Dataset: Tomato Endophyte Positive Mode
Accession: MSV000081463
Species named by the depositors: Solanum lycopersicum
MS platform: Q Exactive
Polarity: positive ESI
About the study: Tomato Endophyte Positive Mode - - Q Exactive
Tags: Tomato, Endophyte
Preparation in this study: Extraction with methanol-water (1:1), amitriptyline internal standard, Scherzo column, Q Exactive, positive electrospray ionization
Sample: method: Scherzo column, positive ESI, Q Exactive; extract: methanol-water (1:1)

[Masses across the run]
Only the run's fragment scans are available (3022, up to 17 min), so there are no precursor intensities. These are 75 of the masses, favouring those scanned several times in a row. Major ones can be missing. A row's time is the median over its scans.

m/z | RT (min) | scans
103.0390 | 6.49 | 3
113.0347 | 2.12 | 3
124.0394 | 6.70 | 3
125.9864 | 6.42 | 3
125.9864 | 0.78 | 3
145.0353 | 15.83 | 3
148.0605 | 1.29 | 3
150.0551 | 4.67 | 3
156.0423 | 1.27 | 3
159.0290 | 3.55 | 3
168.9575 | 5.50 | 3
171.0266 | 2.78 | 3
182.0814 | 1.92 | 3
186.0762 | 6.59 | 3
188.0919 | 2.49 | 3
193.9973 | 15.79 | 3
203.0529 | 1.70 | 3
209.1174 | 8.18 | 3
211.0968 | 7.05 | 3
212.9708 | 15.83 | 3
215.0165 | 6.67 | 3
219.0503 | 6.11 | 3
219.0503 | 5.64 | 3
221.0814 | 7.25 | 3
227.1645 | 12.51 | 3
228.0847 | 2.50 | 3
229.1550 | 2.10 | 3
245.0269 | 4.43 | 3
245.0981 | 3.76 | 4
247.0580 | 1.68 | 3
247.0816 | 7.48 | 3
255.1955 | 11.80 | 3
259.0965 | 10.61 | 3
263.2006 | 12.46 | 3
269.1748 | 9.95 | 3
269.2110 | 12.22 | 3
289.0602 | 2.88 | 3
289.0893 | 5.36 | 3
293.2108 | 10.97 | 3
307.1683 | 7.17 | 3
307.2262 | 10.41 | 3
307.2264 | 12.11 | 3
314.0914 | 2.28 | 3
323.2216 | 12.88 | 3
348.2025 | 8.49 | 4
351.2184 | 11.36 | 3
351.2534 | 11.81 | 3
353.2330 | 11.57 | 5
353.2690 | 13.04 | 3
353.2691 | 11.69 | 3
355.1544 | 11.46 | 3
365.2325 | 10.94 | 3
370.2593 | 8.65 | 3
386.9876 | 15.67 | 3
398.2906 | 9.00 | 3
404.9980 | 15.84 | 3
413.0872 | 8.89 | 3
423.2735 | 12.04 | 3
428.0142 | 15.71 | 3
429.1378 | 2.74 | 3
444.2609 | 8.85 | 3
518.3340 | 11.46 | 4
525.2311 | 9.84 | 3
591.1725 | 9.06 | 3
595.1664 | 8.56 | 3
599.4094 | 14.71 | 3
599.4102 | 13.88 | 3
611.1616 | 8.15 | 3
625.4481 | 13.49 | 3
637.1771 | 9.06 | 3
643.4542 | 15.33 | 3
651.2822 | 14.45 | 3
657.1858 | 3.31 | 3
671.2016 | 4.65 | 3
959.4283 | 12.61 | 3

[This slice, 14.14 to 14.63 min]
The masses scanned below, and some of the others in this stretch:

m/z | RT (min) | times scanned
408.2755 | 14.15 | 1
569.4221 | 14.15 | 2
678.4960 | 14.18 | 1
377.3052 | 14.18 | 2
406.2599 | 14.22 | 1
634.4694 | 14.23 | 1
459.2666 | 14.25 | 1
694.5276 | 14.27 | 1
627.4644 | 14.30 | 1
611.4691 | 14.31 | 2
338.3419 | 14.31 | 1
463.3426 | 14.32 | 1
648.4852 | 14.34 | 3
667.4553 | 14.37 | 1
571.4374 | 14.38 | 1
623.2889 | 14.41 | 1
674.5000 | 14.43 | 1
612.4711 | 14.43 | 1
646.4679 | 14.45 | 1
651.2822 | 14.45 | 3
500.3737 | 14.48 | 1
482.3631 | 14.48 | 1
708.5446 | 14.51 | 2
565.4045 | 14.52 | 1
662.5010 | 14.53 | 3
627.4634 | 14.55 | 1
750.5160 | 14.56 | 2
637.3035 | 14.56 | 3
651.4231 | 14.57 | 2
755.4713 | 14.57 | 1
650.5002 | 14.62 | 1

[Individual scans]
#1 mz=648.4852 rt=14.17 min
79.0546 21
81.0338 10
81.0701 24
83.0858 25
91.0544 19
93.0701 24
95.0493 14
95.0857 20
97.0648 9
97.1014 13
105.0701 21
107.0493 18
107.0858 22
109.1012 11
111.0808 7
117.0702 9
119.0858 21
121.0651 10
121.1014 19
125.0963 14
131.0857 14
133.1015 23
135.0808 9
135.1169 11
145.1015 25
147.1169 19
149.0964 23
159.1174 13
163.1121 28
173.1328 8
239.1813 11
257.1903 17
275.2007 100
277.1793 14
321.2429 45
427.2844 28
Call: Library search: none. Ranked ion formulas (unconfirmed): C38H66NO7+ 0.61; C35H70NO7S+ 0.08. Assuming C38H66NO7+: assigned product ions: 321.2429 C20H33O3+, 277.1793 C17H25O3+, 275.2007 C18H27O2+, 257.1903 C18H25O+, 173.1328 C13H17+, 163.1121 C11H15O+, 159.1174 C12H15+, 149.0964 C10H13O+, 147.1169 C11H15+, 145.1015 C11H13+, 135.1169 C10H15+, 135.0808 C9H11O+, 133.1015 C10H13+, 131.0857 C10H11+, 125.0963 C8H13O+, 121.1014 C9H13+, 121.0651 C8H9O+, 119.0858 C9H11+, 117.0702 C9H9+, 111.0808 C7H11O+, 109.1012 C8H13+, 107.0858 C8H11+, 107.0493 C7H7O+, 105.0701 C8H9+, 97.1014 C7H13+, 97.0648 C6H9O+, 95.0857 C7H11+, 95.0493 C6H7O+, 93.0701 C7H9+, 91.0544 C7H7+, 83.0858 C6H11+, 81.0701 C6H9+, 81.0338 C5H5O+, 79.0546 C6H7+.

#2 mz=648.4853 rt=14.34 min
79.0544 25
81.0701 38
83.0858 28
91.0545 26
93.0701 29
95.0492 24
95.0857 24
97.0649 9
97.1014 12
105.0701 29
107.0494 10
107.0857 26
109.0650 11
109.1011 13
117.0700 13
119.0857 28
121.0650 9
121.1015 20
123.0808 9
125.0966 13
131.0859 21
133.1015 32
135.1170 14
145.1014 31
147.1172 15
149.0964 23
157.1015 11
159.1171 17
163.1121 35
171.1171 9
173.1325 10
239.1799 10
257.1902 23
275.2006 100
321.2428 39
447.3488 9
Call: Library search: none. Ranked ion formulas (unconfirmed): C38H66NO7+ 0.48. By mass alone: 173.1325 C13H17+, 171.1171 C13H15+, 163.1121 C11H15O+, 159.1171 C12H15+, 157.1015 C12H13+, 149.0964 C10H13O+, 147.1172 C11H15+, 145.1014 C11H13+, 135.1170 C10H15+, 133.1015 C10H13+, 131.0859 C10H11+, 125.0966 C8H13O+, 123.0808 C8H11O+, 121.1015 C9H13+, 121.0650 C8H9O+, 119.0857 C9H11+, 117.0700 C9H9+, 109.1011 C8H13+, 109.0650 C7H9O+, 107.0857 C8H11+, 107.0494 C7H7O+, 105.0701 C8H9+, 97.1014 C7H13+, 97.0649 C6H9O+, 95.0857 C7H11+, 95.0492 C6H7O+, 93.0701 C7H9+, 91.0545 C7H7+, 83.0858 C6H11+, 81.0701 C6H9+, 79.0544 C6H7+. Commonly read as 91.0545 (benzyl or tropylium), though other structures fit.

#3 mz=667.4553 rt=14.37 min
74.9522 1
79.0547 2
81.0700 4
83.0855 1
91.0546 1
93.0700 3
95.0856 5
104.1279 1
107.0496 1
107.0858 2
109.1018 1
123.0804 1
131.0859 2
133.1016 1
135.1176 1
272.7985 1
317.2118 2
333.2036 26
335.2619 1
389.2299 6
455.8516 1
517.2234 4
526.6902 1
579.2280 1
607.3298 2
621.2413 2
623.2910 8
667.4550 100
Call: Best ion formula, uncertain: C39H64NaO7+.
Assigned peaks: 79.0547 = C6H7+; 81.0700 = C6H9+; 83.0855 = C6H11+; 91.0546 = C7H7+; 93.0700 = C7H9+; 95.0856 = C7H11+; 107.0496 = C7H7O+; 107.0858 = C8H11+; 109.1018 = C8H13+; 123.0804 = C8H11O+; 131.0859 = C10H11+; 133.1016 = C10H13+; 135.1176 = C10H15+; 317.2118 = C20H29O3+; 333.2036 = C18H30NaO4+; 389.2299 = C21H34NaO5+; 667.4550 = C39H64NaO7+ precursor

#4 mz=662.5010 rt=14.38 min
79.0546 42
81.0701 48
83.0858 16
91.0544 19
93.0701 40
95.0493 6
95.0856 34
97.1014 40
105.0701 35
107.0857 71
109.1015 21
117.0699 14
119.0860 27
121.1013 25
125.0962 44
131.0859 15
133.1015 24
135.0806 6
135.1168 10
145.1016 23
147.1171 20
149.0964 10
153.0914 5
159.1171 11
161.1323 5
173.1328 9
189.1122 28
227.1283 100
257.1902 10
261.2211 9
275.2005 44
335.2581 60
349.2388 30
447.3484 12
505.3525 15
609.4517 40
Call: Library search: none. Ranked ion formulas (unconfirmed): C39H68NO7+ 0.54; C36H72NO7S+ 0.08. Assuming C39H68NO7+: fragment formulas: 609.4517 C39H61O5+, 505.3525 C30H49O6+, 447.3484 C28H47O4+, 349.2388 C21H33O4+, 335.2581 C21H35O3+, 275.2005 C18H27O2+, 261.2211 C18H29O+, 257.1902 C18H25O+, 227.1283 C12H19O4+, 189.1122 C9H17O4+, 173.1328 C13H17+, 161.1323 C12H17+, 159.1171 C12H15+, 153.0914 C9H13O2+, 149.0964 C10H13O+, 147.1171 C11H15+, 145.1016 C11H13+, 135.1168 C10H15+, 135.0806 C9H11O+, 133.1015 C10H13+, 131.0859 C10H11+, 125.0962 C8H13O+, 121.1013 C9H13+, 119.0860 C9H11+, 117.0699 C9H9+, 109.1015 C8H13+, 107.0857 C8H11+, 105.0701 C8H9+, 97.1014 C7H13+, 95.0856 C7H11+, 95.0493 C6H7O+, 93.0701 C7H9+, 91.0544 C7H7+, 83.0858 C6H11+, 81.0701 C6H9+, 79.0546 C6H7+.

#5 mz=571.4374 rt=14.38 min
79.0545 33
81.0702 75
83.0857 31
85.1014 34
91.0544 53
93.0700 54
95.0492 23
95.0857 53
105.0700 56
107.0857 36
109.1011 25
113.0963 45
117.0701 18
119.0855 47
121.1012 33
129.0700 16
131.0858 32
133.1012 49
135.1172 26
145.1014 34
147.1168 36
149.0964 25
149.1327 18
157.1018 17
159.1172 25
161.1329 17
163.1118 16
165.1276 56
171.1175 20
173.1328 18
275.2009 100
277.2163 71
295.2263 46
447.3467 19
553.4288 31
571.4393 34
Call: Best ion formula, uncertain: C36H59O5+. (p = 0.77).
Assigned peaks: 79.0545 = C6H7+; 81.0702 = C6H9+; 83.0857 = C6H11+; 85.1014 = C6H13+; 91.0544 = C7H7+; 93.0700 = C7H9+; 95.0492 = C6H7O+; 95.0857 = C7H11+; 105.0700 = C8H9+; 107.0857 = C8H11+; 109.1011 = C8H13+; 113.0963 = C7H13O+; 117.0701 = C9H9+; 119.0855 = C9H11+; 121.1012 = C9H13+; 129.0700 = C10H9+; 131.0858 = C10H11+; 133.1012 = C10H13+; 135.1172 = C10H15+; 145.1014 = C11H13+; 147.1168 = C11H15+; 149.0964 = C10H13O+; 149.1327 = C11H17+; 157.1018 = C12H13+; 159.1172 = C12H15+; 161.1329 = C12H17+; 163.1118 = C11H15O+; 165.1276 = C11H17O+; 171.1175 = C13H15+; 173.1328 = C13H17+; 275.2009 = C18H27O2+; 277.2163 = C18H29O2+; 295.2263 = C18H31O3+; 447.3467 = C28H47O4+; 571.4393 = C36H59O5+ precursor

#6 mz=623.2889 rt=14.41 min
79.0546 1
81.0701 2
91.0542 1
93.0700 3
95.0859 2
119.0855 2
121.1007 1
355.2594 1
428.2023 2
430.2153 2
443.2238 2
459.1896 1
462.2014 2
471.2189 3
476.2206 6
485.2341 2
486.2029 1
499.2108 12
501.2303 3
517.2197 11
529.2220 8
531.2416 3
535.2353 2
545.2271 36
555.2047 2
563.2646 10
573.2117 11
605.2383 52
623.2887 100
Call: Best ion formula, uncertain: C36H39N4O6+. A better scan would help confirm this.

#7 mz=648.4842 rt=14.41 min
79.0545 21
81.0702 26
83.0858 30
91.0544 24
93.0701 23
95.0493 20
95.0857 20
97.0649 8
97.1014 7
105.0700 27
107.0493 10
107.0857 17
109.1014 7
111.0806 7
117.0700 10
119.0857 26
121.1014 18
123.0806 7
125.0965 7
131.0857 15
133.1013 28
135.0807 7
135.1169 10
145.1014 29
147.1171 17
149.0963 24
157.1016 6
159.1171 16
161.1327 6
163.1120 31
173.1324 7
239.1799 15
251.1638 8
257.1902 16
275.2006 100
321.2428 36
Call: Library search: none. Ranked ion formulas (unconfirmed): C38H66NO7+ 0.82. Assuming C38H66NO7+: assigned product ions: 321.2428 C20H33O3+, 275.2006 C18H27O2+, 257.1902 C18H25O+, 251.1638 C15H23O3+, 239.1799 C18H23+, 173.1324 C13H17+, 163.1120 C11H15O+, 161.1327 C12H17+, 159.1171 C12H15+, 157.1016 C12H13+, 149.0963 C10H13O+, 147.1171 C11H15+, 145.1014 C11H13+, 135.1169 C10H15+, 135.0807 C9H11O+, 133.1013 C10H13+, 131.0857 C10H11+, 125.0965 C8H13O+, 123.0806 C8H11O+, 121.1014 C9H13+, 119.0857 C9H11+, 117.0700 C9H9+, 111.0806 C7H11O+, 109.1014 C8H13+, 107.0857 C8H11+, 107.0493 C7H7O+, 105.0700 C8H9+, 97.1014 C7H13+, 97.0649 C6H9O+, 95.0857 C7H11+, 95.0493 C6H7O+, 93.0701 C7H9+, 91.0544 C7H7+, 83.0858 C6H11+, 81.0702 C6H9+, 79.0545 C6H7+.

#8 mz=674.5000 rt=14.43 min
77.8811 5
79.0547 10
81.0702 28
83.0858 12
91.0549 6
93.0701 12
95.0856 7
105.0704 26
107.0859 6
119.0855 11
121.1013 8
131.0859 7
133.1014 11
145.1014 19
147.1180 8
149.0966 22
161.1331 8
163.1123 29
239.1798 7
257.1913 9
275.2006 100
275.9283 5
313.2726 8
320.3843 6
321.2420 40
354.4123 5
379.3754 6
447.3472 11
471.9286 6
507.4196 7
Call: Best ion formula, uncertain: C40H68NO7+. (p = 0.78).
Assigned peaks: 79.0547 = C6H7+; 81.0702 = C6H9+; 83.0858 = C6H11+; 91.0549 = C7H7+; 93.0701 = C7H9+; 95.0856 = C7H11+; 105.0704 = C8H9+; 107.0859 = C8H11+; 119.0855 = C9H11+; 121.1013 = C9H13+; 131.0859 = C10H11+; 133.1014 = C10H13+; 145.1014 = C11H13+; 149.0966 = C10H13O+; 161.1331 = C12H17+; 163.1123 = C11H15O+; 239.1798 = C18H23+; 257.1913 = C18H25O+; 275.2006 = C18H27O2+; 321.2420 = C20H33O3+; 447.3472 = C28H47O4+; 507.4196 = C35H55O2+

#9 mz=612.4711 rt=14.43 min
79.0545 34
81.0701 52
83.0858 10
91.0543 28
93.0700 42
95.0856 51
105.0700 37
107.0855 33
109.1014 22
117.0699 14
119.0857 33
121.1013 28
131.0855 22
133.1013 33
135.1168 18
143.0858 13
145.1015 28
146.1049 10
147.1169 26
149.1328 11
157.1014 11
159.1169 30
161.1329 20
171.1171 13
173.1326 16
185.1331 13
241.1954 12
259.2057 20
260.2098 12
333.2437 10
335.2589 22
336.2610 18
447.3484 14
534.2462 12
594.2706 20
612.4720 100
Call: Ion formula C39H63O5+; adduct and structure open. What was isolated is the M+1 isotope of that ion. (p = 0.94)

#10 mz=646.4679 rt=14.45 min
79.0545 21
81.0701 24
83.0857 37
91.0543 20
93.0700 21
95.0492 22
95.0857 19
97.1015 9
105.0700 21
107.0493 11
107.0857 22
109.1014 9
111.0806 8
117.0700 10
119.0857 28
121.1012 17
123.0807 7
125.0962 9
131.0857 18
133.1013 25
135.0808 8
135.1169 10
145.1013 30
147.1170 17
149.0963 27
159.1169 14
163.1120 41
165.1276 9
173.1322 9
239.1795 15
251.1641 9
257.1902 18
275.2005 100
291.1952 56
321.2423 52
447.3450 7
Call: Best ion formula, uncertain: C38H64NO7+. This ion alone may not settle the call. (p = 0.66).
Assigned peaks: 79.0545 = C6H7+; 81.0701 = C6H9+; 83.0857 = C6H11+; 91.0543 = C7H7+; 93.0700 = C7H9+; 95.0492 = C6H7O+; 95.0857 = C7H11+; 97.1015 = C7H13+; 105.0700 = C8H9+; 107.0493 = C7H7O+; 107.0857 = C8H11+; 109.1014 = C8H13+; 111.0806 = C7H11O+; 117.0700 = C9H9+; 119.0857 = C9H11+; 121.1012 = C9H13+; 123.0807 = C8H11O+; 125.0962 = C8H13O+; 131.0857 = C10H11+; 133.1013 = C10H13+; 135.0808 = C9H11O+; 135.1169 = C10H15+; 145.1013 = C11H13+; 147.1170 = C11H15+; 149.0963 = C10H13O+; 159.1169 = C12H15+; 163.1120 = C11H15O+; 165.1276 = C11H17O+; 173.1322 = C13H17+; 239.1795 = C18H23+; 251.1641 = C15H23O3+; 257.1902 = C18H25O+; 275.2005 = C18H27O2+; 291.1952 = C18H27O3+; 321.2423 = C20H33O3+

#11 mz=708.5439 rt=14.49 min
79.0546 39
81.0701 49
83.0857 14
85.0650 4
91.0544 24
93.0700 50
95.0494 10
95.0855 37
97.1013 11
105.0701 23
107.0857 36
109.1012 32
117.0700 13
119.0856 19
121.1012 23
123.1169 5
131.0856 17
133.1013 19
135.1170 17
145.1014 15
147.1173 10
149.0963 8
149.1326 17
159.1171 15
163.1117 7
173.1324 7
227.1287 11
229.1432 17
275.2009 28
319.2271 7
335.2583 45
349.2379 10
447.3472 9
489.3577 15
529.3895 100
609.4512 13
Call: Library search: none. Ranked ion formulas (unconfirmed): C38H80NO6P2+ 0.09. By mass alone: 173.1324 C13H17+, 159.1171 C12H15+, 149.1326 C11H17+, 149.0963 C10H13O+, 147.1173 C11H15+, 145.1014 C11H13+, 135.1170 C10H15+, 133.1013 C10H13+, 131.0856 C10H11+, 121.1012 C9H13+, 119.0856 C9H11+, 117.0700 C9H9+, 109.1012 C8H13+, 107.0857 C8H11+, 105.0701 C8H9+, 97.1013 C7H13+, 95.0855 C7H11+, 95.0494 C6H7O+, 93.0700 C7H9+, 91.0544 C7H7+, 83.0857 C6H11+, 81.0701 C6H9+, 79.0546 C6H7+. Commonly read as 91.0544 (benzyl or tropylium), though other structures fit.

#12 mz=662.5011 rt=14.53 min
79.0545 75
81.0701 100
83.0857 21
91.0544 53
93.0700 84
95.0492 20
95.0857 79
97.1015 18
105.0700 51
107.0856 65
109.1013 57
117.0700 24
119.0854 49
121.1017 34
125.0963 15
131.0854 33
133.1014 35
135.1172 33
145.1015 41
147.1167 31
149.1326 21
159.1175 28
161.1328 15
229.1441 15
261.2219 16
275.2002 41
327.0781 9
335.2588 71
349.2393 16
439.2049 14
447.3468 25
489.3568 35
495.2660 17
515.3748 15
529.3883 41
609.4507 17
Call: Best ion formula, uncertain: C39H68NO7+. (p = 0.59).
Assigned peaks: 79.0545 = C6H7+; 81.0701 = C6H9+; 83.0857 = C6H11+; 91.0544 = C7H7+; 93.0700 = C7H9+; 95.0492 = C6H7O+; 95.0857 = C7H11+; 97.1015 = C7H13+; 105.0700 = C8H9+; 107.0856 = C8H11+; 109.1013 = C8H13+; 117.0700 = C9H9+; 119.0854 = C9H11+; 121.1017 = C9H13+; 125.0963 = C8H13O+; 131.0854 = C10H11+; 133.1014 = C10H13+; 135.1172 = C10H15+; 145.1015 = C11H13+; 147.1167 = C11H15+; 149.1326 = C11H17+; 159.1175 = C12H15+; 161.1328 = C12H17+; 229.1441 = C12H21O4+; 261.2219 = C18H29O+; 275.2002 = C18H27O2+; 335.2588 = C21H35O3+; 349.2393 = C21H33O4+; 447.3468 = C28H47O4+; 489.3568 = C30H49O5+; 515.3748 = C32H51O5+; 529.3883 = C33H53O5+; 609.4507 = C39H61O5+

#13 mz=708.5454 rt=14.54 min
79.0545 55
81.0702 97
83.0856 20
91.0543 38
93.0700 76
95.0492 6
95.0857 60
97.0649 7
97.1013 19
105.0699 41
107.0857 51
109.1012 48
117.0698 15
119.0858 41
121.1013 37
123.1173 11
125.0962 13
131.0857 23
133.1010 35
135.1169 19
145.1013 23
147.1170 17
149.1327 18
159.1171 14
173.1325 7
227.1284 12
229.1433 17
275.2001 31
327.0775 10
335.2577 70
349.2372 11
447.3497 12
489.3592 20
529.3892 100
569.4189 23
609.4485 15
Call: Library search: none. No formula scored well. By mass alone: 173.1325 C13H17+, 159.1171 C12H15+, 149.1327 C11H17+, 147.1170 C11H15+, 145.1013 C11H13+, 135.1169 C10H15+, 133.1010 C10H13+, 131.0857 C10H11+, 125.0962 C8H13O+, 123.1173 C9H15+, 121.1013 C9H13+, 119.0858 C9H11+, 117.0698 C9H9+, 109.1012 C8H13+, 107.0857 C8H11+, 105.0699 C8H9+, 97.1013 C7H13+, 97.0649 C6H9O+, 95.0857 C7H11+, 95.0492 C6H7O+, 93.0700 C7H9+, 91.0543 C7H7+, 83.0856 C6H11+, 81.0702 C6H9+, 79.0545 C6H7+. Commonly read as 91.0543 (benzyl or tropylium), though other structures fit.

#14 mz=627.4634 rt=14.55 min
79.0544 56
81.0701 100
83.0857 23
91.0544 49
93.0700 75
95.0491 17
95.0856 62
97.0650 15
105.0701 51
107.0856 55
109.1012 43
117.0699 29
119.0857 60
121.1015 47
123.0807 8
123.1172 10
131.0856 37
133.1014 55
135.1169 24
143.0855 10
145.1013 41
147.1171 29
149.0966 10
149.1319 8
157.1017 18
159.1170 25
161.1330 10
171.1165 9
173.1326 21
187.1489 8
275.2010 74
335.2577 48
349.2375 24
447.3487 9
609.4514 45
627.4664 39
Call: Ion C39H63O6+, likely [M+H]+ of C39H62O6; structure open. (p = 0.70).
Assigned peaks: 79.0544 = C6H7+; 81.0701 = C6H9+; 83.0857 = C6H11+; 91.0544 = C7H7+; 93.0700 = C7H9+; 95.0491 = C6H7O+; 95.0856 = C7H11+; 97.0650 = C6H9O+; 105.0701 = C8H9+; 107.0856 = C8H11+; 109.1012 = C8H13+; 117.0699 = C9H9+; 119.0857 = C9H11+; 121.1015 = C9H13+; 123.0807 = C8H11O+; 123.1172 = C9H15+; 131.0856 = C10H11+; 133.1014 = C10H13+; 135.1169 = C10H15+; 143.0855 = C11H11+; 145.1013 = C11H13+; 147.1171 = C11H15+; 149.0966 = C10H13O+; 149.1319 = C11H17+; 157.1017 = C12H13+; 159.1170 = C12H15+; 161.1330 = C12H17+; 171.1165 = C13H15+; 173.1326 = C13H17+; 187.1489 = C14H19+; 275.2010 = C18H27O2+; 335.2577 = C21H35O3+; 349.2375 = C21H33O4+; 447.3487 = C28H47O4+; 609.4514 = C39H61O5+; 627.4664 = C39H63O6+ precursor

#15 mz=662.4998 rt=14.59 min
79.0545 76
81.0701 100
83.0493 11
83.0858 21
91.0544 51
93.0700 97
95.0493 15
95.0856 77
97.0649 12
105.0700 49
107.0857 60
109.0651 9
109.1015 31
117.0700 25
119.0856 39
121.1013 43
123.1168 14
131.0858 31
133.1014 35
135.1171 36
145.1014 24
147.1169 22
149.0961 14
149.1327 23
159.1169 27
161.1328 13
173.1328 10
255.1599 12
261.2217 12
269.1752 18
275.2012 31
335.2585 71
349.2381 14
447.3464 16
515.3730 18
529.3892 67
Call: Best ion formula, uncertain: C39H68NO7+.
Assigned peaks: 79.0545 = C6H7+; 81.0701 = C6H9+; 83.0493 = C5H7O+; 83.0858 = C6H11+; 91.0544 = C7H7+; 93.0700 = C7H9+; 95.0493 = C6H7O+; 95.0856 = C7H11+; 97.0649 = C6H9O+; 105.0700 = C8H9+; 107.0857 = C8H11+; 109.0651 = C7H9O+; 109.1015 = C8H13+; 117.0700 = C9H9+; 119.0856 = C9H11+; 121.1013 = C9H13+; 123.1168 = C9H15+; 131.0858 = C10H11+; 133.1014 = C10H13+; 135.1171 = C10H15+; 145.1014 = C11H13+; 147.1169 = C11H15+; 149.0961 = C10H13O+; 149.1327 = C11H17+; 159.1169 = C12H15+; 161.1328 = C12H17+; 173.1328 = C13H17+; 255.1599 = C14H23O4+; 261.2217 = C18H29O+; 269.1752 = C15H25O4+; 275.2012 = C18H27O2+; 335.2585 = C21H35O3+; 349.2381 = C21H33O4+; 447.3464 = C28H47O4+; 515.3730 = C32H51O5+; 529.3892 = C33H53O5+

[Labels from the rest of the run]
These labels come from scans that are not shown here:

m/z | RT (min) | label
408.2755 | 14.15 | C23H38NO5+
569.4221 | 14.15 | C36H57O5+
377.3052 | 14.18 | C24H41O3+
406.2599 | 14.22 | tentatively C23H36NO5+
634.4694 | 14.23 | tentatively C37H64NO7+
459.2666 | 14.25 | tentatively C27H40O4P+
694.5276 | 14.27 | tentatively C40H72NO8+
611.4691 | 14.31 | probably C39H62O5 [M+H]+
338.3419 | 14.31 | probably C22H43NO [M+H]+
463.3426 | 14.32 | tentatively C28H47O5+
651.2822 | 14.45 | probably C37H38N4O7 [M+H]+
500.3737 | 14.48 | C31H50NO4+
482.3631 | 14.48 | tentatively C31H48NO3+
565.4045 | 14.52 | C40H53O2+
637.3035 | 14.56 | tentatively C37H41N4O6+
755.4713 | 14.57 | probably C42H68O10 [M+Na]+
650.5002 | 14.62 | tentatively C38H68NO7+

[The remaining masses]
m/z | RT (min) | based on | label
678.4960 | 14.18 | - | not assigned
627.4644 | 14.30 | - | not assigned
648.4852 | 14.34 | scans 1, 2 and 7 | not assigned
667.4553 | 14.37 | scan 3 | tentatively C39H64NaO7+
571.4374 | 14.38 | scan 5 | tentatively C36H59O5+
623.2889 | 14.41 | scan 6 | tentatively C36H39N4O6+
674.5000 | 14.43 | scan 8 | tentatively C40H68NO7+
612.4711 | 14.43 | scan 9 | perhaps an isotope peak of C39H63O5+
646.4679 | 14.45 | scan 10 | tentatively C38H64NO7+
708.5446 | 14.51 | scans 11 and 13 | not assigned
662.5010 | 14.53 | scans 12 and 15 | tentatively C39H68NO7+
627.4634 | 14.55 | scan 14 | probably C39H62O6 [M+H]+
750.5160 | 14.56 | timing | probably [M+NH4]+ of the molecule that gives 755.4713 (C42H68O10)
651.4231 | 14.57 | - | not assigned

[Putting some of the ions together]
- At 14.57 min, 2 masses probably come from one molecule, C42H68O10: 755.4713 [M+Na]+ and 750.5160 [M+NH4]+.